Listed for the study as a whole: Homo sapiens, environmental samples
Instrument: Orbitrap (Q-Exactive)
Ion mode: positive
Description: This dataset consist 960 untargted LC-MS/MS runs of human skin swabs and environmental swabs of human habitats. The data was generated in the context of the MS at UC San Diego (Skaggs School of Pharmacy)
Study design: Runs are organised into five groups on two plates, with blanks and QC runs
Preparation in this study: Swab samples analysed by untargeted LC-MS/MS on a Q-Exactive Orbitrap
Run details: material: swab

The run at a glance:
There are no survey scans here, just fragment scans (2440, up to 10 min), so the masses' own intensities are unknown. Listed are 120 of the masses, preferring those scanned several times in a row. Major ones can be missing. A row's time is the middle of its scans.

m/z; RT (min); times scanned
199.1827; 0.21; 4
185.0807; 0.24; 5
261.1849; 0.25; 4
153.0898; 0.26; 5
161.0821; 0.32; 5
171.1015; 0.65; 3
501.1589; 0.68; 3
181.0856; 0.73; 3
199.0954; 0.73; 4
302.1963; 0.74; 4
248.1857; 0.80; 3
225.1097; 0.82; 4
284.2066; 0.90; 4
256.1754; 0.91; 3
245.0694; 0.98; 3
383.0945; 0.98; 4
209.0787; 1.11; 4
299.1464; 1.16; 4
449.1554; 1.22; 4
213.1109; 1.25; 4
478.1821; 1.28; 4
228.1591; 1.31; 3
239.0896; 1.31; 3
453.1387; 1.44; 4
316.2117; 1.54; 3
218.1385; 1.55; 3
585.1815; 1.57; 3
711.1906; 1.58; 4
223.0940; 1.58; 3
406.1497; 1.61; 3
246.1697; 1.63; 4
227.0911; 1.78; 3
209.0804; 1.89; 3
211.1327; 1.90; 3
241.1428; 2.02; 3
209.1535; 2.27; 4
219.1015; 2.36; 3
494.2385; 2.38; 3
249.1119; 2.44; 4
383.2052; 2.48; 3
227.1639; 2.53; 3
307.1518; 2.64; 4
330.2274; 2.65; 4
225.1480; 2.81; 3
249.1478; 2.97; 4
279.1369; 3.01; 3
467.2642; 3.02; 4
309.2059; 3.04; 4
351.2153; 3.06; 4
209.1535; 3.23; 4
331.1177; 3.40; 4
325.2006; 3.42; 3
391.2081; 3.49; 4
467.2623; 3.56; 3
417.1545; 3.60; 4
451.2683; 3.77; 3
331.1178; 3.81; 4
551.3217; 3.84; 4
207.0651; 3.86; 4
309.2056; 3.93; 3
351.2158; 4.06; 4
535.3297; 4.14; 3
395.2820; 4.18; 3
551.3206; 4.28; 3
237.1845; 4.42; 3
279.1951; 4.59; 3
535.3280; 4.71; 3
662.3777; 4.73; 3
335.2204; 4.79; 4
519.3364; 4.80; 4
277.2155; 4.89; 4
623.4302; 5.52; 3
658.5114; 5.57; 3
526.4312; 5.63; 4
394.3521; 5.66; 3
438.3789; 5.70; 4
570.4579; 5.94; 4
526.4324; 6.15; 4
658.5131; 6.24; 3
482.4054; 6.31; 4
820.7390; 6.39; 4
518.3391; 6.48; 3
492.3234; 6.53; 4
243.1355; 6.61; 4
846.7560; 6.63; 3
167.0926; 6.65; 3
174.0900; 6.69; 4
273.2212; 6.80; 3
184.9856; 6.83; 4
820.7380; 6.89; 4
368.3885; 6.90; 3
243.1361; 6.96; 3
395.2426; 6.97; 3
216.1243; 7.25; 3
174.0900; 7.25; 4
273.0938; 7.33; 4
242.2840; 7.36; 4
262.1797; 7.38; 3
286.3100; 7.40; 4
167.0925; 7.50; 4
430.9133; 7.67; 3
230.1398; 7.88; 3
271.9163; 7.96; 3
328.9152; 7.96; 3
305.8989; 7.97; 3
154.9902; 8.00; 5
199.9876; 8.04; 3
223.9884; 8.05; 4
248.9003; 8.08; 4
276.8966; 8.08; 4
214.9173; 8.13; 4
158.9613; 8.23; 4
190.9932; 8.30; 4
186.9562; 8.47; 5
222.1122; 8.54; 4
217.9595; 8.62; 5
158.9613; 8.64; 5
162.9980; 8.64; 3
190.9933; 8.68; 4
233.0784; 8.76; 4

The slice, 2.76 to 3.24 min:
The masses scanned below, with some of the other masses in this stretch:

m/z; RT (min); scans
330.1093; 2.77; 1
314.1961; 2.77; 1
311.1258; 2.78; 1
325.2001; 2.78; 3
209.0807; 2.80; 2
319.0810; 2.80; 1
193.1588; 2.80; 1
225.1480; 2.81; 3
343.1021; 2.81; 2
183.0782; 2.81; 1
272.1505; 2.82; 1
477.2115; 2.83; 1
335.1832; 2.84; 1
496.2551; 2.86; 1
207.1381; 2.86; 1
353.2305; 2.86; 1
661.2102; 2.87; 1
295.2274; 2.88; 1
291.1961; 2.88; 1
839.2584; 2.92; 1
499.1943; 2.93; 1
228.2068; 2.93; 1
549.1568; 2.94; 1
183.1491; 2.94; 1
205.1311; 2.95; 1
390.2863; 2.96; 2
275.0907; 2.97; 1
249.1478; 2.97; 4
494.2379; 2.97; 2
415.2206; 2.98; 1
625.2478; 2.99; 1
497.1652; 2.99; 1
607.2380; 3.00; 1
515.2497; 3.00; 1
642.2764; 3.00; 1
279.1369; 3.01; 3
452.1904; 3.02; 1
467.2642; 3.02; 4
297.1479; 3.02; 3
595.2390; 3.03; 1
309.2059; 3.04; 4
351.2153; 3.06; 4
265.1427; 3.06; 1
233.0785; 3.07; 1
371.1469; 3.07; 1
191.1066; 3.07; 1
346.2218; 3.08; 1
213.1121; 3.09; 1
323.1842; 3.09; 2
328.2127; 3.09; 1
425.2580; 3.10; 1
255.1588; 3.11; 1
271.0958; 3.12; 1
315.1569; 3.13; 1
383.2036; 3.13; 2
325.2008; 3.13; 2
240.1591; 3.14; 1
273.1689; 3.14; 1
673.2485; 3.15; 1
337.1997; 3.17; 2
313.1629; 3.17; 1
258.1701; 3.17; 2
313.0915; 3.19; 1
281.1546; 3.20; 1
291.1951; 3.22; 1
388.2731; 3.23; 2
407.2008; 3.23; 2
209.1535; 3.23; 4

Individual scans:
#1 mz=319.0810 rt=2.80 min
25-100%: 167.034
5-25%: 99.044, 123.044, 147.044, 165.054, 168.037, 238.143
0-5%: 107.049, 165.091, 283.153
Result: C16H15O7+; most likely C16H14O7 as [M+H]+. No structure assigned. Estimated probability 0.99.
Candidates for C16H14O7 [M+H]+, with the chance of each: O=Cc1c(O)cc(O)c2c1OC(c1ccc(O)c(O)c1)C(O)C2 (9%); O=Cc1c(O)cc2c(c1O)CC(O)C(c1ccc(O)c(O)c1)O2 (8%); none of these (83%)
Assigned peaks: m/z 99.044 C5H7O2+; m/z 107.049 C7H7O+; m/z 123.044 C7H7O2+; m/z 147.044 C9H7O2+; m/z 165.054 C9H9O3+; m/z 167.034 C8H7O4+

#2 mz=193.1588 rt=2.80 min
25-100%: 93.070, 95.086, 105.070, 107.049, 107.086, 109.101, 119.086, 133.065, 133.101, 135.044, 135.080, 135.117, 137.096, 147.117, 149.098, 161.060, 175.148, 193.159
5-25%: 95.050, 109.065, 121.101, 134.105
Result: Ion formula C13H21O+; adduct and structure open. Estimated probability 1.00.
Assigned peaks: m/z 93.070 C7H9+; m/z 95.050 C6H7O+; m/z 95.086 C7H11+; m/z 105.070 C8H9+; m/z 107.049 C7H7O+; m/z 107.086 C8H11+; m/z 109.065 C7H9O+; m/z 109.101 C8H13+; m/z 119.086 C9H11+; m/z 135.117 C10H15+; m/z 137.096 C9H13O+; m/z 147.117 C11H15+; m/z 175.148 C13H19+; m/z 193.159 precursor

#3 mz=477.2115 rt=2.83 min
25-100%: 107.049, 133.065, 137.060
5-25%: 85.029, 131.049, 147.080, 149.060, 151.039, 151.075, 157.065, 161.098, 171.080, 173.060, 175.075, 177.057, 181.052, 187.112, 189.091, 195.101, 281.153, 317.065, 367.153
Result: C25H33O9+; most likely C25H32O9 as [M+H]+. No structure assigned. Estimated probability 0.81.
Assigned peaks: m/z 85.029 C4H5O2+; m/z 107.049 C7H7O+; m/z 131.049 C9H7O+; m/z 133.065 C9H9O+; m/z 137.060 C8H9O2+; m/z 147.080 C10H11O+; m/z 149.060 C9H9O2+; m/z 151.039 C8H7O3+; m/z 151.075 C9H11O2+; m/z 157.065 C11H9O+; m/z 171.080 C12H11O+; m/z 173.060 C11H9O2+; m/z 175.075 C11H11O2+; m/z 187.112 C13H15O+; m/z 189.091 C12H13O2+; m/z 195.101 C11H15O3+; m/z 281.153 C19H21O2+; m/z 317.065 C16H13O7+; m/z 367.153 C22H23O5+

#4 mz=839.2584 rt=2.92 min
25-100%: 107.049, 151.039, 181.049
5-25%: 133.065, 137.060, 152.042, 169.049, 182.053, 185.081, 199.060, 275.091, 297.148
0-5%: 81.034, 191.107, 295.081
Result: Ion formula C38H47O21+; adduct and structure open. Estimated probability 0.94.
Assigned peaks: m/z 81.034 C5H5O+; m/z 107.049 C7H7O+; m/z 133.065 C9H9O+; m/z 137.060 C8H9O2+; m/z 151.039 C8H7O3+; m/z 169.049 C8H9O4+; m/z 181.049 C9H9O4+; m/z 185.081 C9H13O4+; m/z 191.107 C12H15O2+; m/z 199.060 C9H11O5+; m/z 275.091 C15H15O5+; m/z 295.081 C14H15O7+; m/z 297.148 C19H21O3+

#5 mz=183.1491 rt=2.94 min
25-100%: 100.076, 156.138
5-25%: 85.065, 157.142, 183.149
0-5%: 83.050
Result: Ion formula C10H19N2O+; adduct and structure open. Estimated probability 1.00.
Assigned peaks: m/z 83.050 C5H7O+; m/z 85.065 C5H9O+; m/z 100.076 C5H10NO+; m/z 156.138 C9H18NO+; m/z 183.149 precursor

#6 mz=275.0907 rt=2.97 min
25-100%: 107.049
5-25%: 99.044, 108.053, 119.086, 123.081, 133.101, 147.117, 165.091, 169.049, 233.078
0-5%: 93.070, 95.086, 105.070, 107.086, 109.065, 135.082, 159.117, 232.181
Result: [M+H]+ of C15H14O5; probably phloretin, O=C(CCc1ccc(O)cc1)c1c(O)cc(O)cc1O or a near isomer. Estimated probability 0.78.
Candidates for C15H14O5 [M+H]+, with the chance of each: phloretin, O=C(CCc1ccc(O)cc1)c1c(O)cc(O)cc1O (49%); none of these (51%)
Assigned peaks: m/z 93.070 C7H9+; m/z 95.086 C7H11+; m/z 99.044 C5H7O2+; m/z 105.070 C8H9+; m/z 107.049 C7H7O+; m/z 107.086 C8H11+; m/z 109.065 C7H9O+; m/z 119.086 C9H11+; m/z 159.117 C12H15+; m/z 169.049 C8H9O4+

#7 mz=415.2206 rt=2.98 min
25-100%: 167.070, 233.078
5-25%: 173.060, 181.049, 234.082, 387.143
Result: Unassigned.

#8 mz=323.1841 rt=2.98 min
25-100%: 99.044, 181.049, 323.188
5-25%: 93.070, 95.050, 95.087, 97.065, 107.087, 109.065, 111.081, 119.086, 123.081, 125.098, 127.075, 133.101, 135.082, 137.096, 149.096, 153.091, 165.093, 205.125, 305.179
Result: Formula candidates: C18H27O5+ 0.11. By mass alone: 137.096 C9H13O+, 127.075 C7H11O2+, 119.086 C9H11+, 111.081 C7H11O+, 109.065 C7H9O+, 99.044 C5H7O2+, 97.065 C6H9O+, 95.050 C6H7O+, 93.070 C7H9+.

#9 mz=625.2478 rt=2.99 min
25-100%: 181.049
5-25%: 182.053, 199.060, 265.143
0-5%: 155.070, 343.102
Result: Tentatively COc1cc(C(=O)OCC2OC(OC3CC4(C)COC(C)(C3)C4(O)C=CC(C)=CC(=O)O)C(O)C(O)C2O)cc(OC)c1O or a related isomer (C30H40O14, [M+H]+). Estimated probability 0.64.
Assigned peaks: m/z 155.070 C8H11O3+; m/z 181.049 C9H9O4+; m/z 199.060 C9H11O5+; m/z 265.143 C15H21O4+; m/z 343.102 C15H19O9+

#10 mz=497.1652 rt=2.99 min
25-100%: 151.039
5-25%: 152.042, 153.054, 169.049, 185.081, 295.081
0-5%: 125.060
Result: Tentatively COc1cc(C(=O)OCC2OC(Oc3cc(OC)c(OC)c(OC)c3)C(O)C(O)C2O)ccc1O or a related isomer (C23H28O12, [M+H]+). Estimated probability 0.53.
Assigned peaks: m/z 125.060 C7H9O2+; m/z 151.039 C8H7O3+; m/z 153.054 C8H9O3+; m/z 169.049 C8H9O4+; m/z 185.081 C9H13O4+; m/z 295.081 C14H15O7+

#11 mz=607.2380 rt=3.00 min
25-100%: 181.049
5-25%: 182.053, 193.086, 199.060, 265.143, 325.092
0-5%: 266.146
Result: Ion formula C30H39O13+; adduct and structure open. Estimated probability 0.98.
Assigned peaks: m/z 181.049 C9H9O4+; m/z 193.086 C11H13O3+; m/z 199.060 C9H11O5+; m/z 265.143 C15H21O4+; m/z 325.092 C15H17O8+

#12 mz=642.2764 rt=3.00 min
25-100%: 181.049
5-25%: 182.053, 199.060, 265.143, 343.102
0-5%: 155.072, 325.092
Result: Comes out with scan 9, and together they fit one molecule, C30H40O14, as [M+H]+ there and [M+NH4]+ here. Tentatively COc1cc(C(=O)OCC2OC(OC3CC4(C)COC(C)(C3)C4(O)C=CC(C)=CC(=O)O)C(O)C(O)C2O)cc(OC)c1O or a related isomer (C30H40O14, [M+NH4]+). Estimated probability 0.57.
Assigned peaks: m/z 181.049 C9H9O4+; m/z 199.060 C9H11O5+; m/z 265.143 C15H21O4+; m/z 325.092 C15H17O8+; m/z 343.102 C15H19O9+

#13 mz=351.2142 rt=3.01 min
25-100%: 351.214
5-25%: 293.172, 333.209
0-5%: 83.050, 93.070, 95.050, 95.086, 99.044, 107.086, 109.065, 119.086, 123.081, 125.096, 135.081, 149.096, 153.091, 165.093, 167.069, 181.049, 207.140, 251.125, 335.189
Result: C18H32NaO5+; most likely C18H32O5 as [M+Na]+. No structure assigned. This scan alone may not settle the call. Estimated probability 0.92.
Assigned peaks: m/z 93.070 C7H9+; m/z 95.050 C6H7O+; m/z 95.086 C7H11+; m/z 99.044 C5H7O2+; m/z 107.086 C8H11+; m/z 109.065 C7H9O+; m/z 119.086 C9H11+; m/z 167.069 C7H12NaO3+; m/z 251.125 C12H20NaO4+; m/z 293.172 C15H26NaO4+; m/z 351.214 precursor

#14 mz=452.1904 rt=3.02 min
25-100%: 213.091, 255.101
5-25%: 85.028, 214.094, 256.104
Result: Best ion formula, uncertain: C22H30NO9+. This ion alone may not settle the call. Estimated probability 0.50.
Assigned peaks: m/z 85.028 C4H5O2+; m/z 213.091 C14H13O2+; m/z 255.101 C16H15O3+

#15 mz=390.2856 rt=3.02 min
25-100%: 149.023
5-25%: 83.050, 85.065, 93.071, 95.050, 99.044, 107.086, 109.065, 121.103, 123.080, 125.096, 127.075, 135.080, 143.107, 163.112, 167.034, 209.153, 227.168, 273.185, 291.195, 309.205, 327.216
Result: By mass alone: 163.112 C11H15O+, 143.107 C8H15O2+, 127.075 C7H11O2+, 109.065 C7H9O+, 107.086 C8H11+, 99.044 C5H7O2+, 95.050 C6H7O+, 85.065 C5H9O+, 83.050 C5H7O+.

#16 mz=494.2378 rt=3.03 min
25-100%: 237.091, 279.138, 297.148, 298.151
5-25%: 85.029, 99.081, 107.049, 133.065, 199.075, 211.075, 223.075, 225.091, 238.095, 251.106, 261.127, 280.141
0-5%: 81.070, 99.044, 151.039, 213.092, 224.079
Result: C25H36NO9+; most likely C25H32O9 as [M+NH4]+. No structure assigned. Estimated probability 1.00.
Assigned peaks: m/z 81.070 C6H9+; m/z 85.029 C4H5O2+; m/z 99.044 C5H7O2+; m/z 99.081 C6H11O+; m/z 107.049 C7H7O+; m/z 133.065 C9H9O+; m/z 151.039 C8H7O3+; m/z 199.075 C13H11O2+; m/z 211.075 C14H11O2+; m/z 213.092 C14H13O2+; m/z 223.075 C15H11O2+; m/z 225.091 C15H13O2+; m/z 237.091 C16H13O2+; m/z 251.106 C17H15O2+; m/z 261.127 C19H17O+; m/z 297.148 C19H21O3+

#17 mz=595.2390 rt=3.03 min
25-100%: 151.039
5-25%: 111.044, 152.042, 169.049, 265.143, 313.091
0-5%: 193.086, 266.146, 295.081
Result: Best ion formula, uncertain: C29H39O13+. Estimated probability 0.81.
Assigned peaks: m/z 111.044 C6H7O2+; m/z 151.039 C8H7O3+; m/z 169.049 C8H9O4+; m/z 193.086 C11H13O3+; m/z 265.143 C15H21O4+; m/z 295.081 C14H15O7+; m/z 313.091 C14H17O8+

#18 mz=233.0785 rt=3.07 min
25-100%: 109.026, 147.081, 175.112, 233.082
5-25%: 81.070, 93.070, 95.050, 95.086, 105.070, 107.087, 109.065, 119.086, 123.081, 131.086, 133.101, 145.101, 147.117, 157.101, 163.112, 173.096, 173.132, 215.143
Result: By mass alone: 131.086 C10H11+, 119.086 C9H11+, 109.065 C7H9O+, 105.070 C8H9+, 95.086 C7H11+, 95.050 C6H7O+, 93.070 C7H9+, 81.070 C6H9+.

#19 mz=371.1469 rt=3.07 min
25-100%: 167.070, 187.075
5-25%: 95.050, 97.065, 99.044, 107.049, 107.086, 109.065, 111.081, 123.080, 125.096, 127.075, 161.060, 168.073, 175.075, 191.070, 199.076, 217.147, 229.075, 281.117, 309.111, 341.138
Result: Likely calcium adduct ion: CaC13H28N2O6Na+. Estimated probability 0.51.

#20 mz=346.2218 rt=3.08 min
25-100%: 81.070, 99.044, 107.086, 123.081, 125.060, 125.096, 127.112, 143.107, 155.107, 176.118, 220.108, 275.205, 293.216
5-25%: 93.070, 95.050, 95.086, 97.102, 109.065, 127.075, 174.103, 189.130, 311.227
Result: C17H32NO6+; most likely C17H28O6 as [M+NH4]+. No structure assigned. Estimated probability 0.74.
Assigned peaks: m/z 81.070 C6H9+; m/z 93.070 C7H9+; m/z 95.050 C6H7O+; m/z 95.086 C7H11+; m/z 97.102 C7H13+; m/z 99.044 C5H7O2+; m/z 107.086 C8H11+; m/z 109.065 C7H9O+; m/z 125.060 C7H9O2+; m/z 127.075 C7H11O2+; m/z 127.112 C8H15O+; m/z 143.107 C8H15O2+; m/z 155.107 C9H15O2+

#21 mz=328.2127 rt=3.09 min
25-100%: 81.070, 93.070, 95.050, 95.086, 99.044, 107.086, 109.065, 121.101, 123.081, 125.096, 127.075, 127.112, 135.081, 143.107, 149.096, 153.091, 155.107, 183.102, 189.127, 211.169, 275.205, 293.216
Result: Best ion formula, uncertain: C17H30NO5+. May be an in-source fragment. Estimated probability 0.72.
Assigned peaks: m/z 81.070 C6H9+; m/z 93.070 C7H9+; m/z 95.050 C6H7O+; m/z 95.086 C7H11+; m/z 99.044 C5H7O2+; m/z 107.086 C8H11+; m/z 109.065 C7H9O+; m/z 127.075 C7H11O2+; m/z 127.112 C8H15O+; m/z 143.107 C8H15O2+; m/z 155.107 C9H15O2+; m/z 183.102 C10H15O3+; m/z 211.169 C13H23O2+

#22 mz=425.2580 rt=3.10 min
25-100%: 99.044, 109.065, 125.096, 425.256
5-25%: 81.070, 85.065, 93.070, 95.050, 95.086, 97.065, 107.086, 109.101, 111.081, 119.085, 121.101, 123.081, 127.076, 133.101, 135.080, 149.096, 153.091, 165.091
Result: Formula candidates: C21H37N4O3S+ 0.27. By mass alone: 127.076 C7H11O2+, 119.085 C9H11+, 111.081 C7H11O+, 109.101 C8H13+, 109.065 C7H9O+, 107.086 C8H11+, 99.044 C5H7O2+, 97.065 C6H9O+, 95.086 C7H11+, 95.050 C6H7O+, 93.070 C7H9+, 85.065 C5H9O+, 81.070 C6H9+.

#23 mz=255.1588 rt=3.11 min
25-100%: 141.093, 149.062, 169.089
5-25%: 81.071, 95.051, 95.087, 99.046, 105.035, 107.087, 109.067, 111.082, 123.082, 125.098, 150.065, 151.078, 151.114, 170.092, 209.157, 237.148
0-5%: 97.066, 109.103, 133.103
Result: Ion formula C14H23O4+; adduct and structure open. This ion alone may not settle the call. Much of the strong signal is not assigned to this ion.

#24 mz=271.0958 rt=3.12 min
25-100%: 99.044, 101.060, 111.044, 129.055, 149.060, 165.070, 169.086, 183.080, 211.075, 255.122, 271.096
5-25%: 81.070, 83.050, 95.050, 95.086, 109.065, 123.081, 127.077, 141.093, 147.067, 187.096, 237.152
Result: Best ion formula, uncertain: C16H15O4+. This scan alone may not settle the call. Estimated probability 0.81.
Assigned peaks: m/z 81.070 C6H9+; m/z 83.050 C5H7O+; m/z 95.050 C6H7O+; m/z 99.044 C5H7O2+; m/z 101.060 C5H9O2+; m/z 109.065 C7H9O+; m/z 111.044 C6H7O2+; m/z 129.055 C6H9O3+; m/z 149.060 C9H9O2+; m/z 165.070 C13H9+; m/z 183.080 C13H11O+; m/z 211.075 C14H11O2+; m/z 271.096 precursor

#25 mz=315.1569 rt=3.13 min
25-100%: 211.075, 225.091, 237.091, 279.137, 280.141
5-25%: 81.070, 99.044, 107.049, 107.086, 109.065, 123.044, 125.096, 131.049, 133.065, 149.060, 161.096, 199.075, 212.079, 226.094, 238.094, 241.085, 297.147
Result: Ion formula C17H24NaO4+; adduct and structure open. This ion alone may not settle the call.

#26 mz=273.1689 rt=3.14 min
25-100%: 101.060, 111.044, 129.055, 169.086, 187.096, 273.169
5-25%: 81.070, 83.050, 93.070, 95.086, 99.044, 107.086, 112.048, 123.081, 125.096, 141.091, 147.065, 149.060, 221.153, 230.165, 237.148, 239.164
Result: Ion formula C14H25O5+; adduct and structure open. Estimated probability 0.98.
Assigned peaks: m/z 81.070 C6H9+; m/z 83.050 C5H7O+; m/z 93.070 C7H9+; m/z 95.086 C7H11+; m/z 99.044 C5H7O2+; m/z 101.060 C5H9O2+; m/z 107.086 C8H11+; m/z 111.044 C6H7O2+; m/z 129.055 C6H9O3+; m/z 141.091 C8H13O2+; m/z 147.065 C6H11O4+; m/z 149.060 C9H9O2+; m/z 169.086 C9H13O3+; m/z 187.096 C9H15O4+; m/z 237.148 C14H21O3+; m/z 273.169 precursor

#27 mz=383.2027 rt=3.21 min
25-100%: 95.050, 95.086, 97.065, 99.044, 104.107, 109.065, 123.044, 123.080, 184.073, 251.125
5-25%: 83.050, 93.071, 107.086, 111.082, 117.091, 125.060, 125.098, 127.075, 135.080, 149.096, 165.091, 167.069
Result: By mass alone: 127.075 C7H11O2+, 125.060 C7H9O2+, 117.091 C6H13O2+, 109.065 C7H9O+, 107.086 C8H11+, 104.107 C5H14NO+, 99.044 C5H7O2+, 97.065 C6H9O+, 95.086 C7H11+, 95.050 C6H7O+, 83.050 C5H7O+. Often a marker: 104.107 (choline); isomers are possible.

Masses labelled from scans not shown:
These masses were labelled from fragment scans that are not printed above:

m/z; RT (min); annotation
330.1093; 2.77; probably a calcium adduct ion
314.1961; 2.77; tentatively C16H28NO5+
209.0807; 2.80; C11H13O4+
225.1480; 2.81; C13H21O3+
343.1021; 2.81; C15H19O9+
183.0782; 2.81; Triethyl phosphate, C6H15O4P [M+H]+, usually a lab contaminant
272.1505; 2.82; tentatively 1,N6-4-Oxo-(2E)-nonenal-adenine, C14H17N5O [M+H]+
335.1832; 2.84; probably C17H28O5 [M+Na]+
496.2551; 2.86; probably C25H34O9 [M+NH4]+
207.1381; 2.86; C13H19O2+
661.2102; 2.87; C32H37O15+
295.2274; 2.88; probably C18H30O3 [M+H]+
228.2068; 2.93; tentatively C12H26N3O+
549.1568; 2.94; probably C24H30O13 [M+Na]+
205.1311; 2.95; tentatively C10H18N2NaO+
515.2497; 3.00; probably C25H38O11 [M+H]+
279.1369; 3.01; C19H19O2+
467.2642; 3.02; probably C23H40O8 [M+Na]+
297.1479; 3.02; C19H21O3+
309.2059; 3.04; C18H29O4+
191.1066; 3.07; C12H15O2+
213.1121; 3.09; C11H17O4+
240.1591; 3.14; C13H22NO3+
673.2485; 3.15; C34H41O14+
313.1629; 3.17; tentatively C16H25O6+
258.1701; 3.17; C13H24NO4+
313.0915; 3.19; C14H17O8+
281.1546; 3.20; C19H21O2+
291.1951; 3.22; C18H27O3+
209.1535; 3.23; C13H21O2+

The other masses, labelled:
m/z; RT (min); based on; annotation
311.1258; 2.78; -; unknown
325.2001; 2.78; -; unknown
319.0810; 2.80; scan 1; probably C16H14O7 [M+H]+
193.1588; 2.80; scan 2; C13H21O+
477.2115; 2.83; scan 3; probably C25H32O9 [M+H]+
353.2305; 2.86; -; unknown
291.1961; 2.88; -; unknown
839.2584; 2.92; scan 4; C38H47O21+
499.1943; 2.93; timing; probably [M+Na]+ of the molecule that gives 494.2379 (C25H32O9)
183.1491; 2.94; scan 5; C10H19N2O+
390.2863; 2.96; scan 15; unknown
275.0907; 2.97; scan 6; likely phloretin or an isomer, C15H14O5 [M+H]+
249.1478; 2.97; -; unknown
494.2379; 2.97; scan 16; probably C25H32O9 [M+NH4]+
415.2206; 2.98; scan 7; unknown
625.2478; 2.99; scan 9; tentatively COc1cc(C(=O)OCC2OC(OC3CC4(C)COC(C)(C3)C4(O)C=CC(C)=CC(=O)O)C(O)C(O)C2O)cc(OC)c1O or an isomer, C30H40O14 [M+H]+
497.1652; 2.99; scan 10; tentatively COc1cc(C(=O)OCC2OC(Oc3cc(OC)c(OC)c(OC)c3)C(O)C(O)C2O)ccc1O or an isomer, C23H28O12 [M+H]+
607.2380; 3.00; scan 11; C30H39O13+
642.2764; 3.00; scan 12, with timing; probably [M+NH4]+ of the molecule that gives 625.2478 (C30H40O14)
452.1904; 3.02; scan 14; tentatively C22H30NO9+
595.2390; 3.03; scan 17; tentatively C29H39O13+
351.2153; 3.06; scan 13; probably C18H32O5 [M+Na]+
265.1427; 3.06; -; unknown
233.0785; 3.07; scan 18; unknown
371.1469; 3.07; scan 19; probably a calcium adduct ion
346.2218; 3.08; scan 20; probably C17H28O6 [M+NH4]+
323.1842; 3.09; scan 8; unknown
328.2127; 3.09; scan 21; tentatively C17H30NO5+
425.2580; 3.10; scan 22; unknown
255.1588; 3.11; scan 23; probably C14H23O4+ (the spectrum may be mixed)
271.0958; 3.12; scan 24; tentatively C16H15O4+
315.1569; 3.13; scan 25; probably C17H24NaO4+
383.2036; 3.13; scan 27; unknown
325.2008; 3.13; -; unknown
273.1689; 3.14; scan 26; C14H25O5+
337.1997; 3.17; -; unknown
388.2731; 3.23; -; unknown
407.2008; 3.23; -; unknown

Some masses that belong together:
- At 2.97 min, 2 masses probably come from one molecule, C25H32O9: 494.2379 [M+NH4]+ and 499.1943 [M+Na]+.
- At 2.99 min, 2 masses probably come from one molecule, tentatively COc1cc(C(=O)OCC2OC(OC3CC4(C)COC(C)(C3)C4(O)C=CC(C)=CC(=O)O)C(O)C(O)C2O)cc(OC)c1O or an isomer (C30H40O14): 625.2478 [M+H]+ and 642.2764 [M+NH4]+.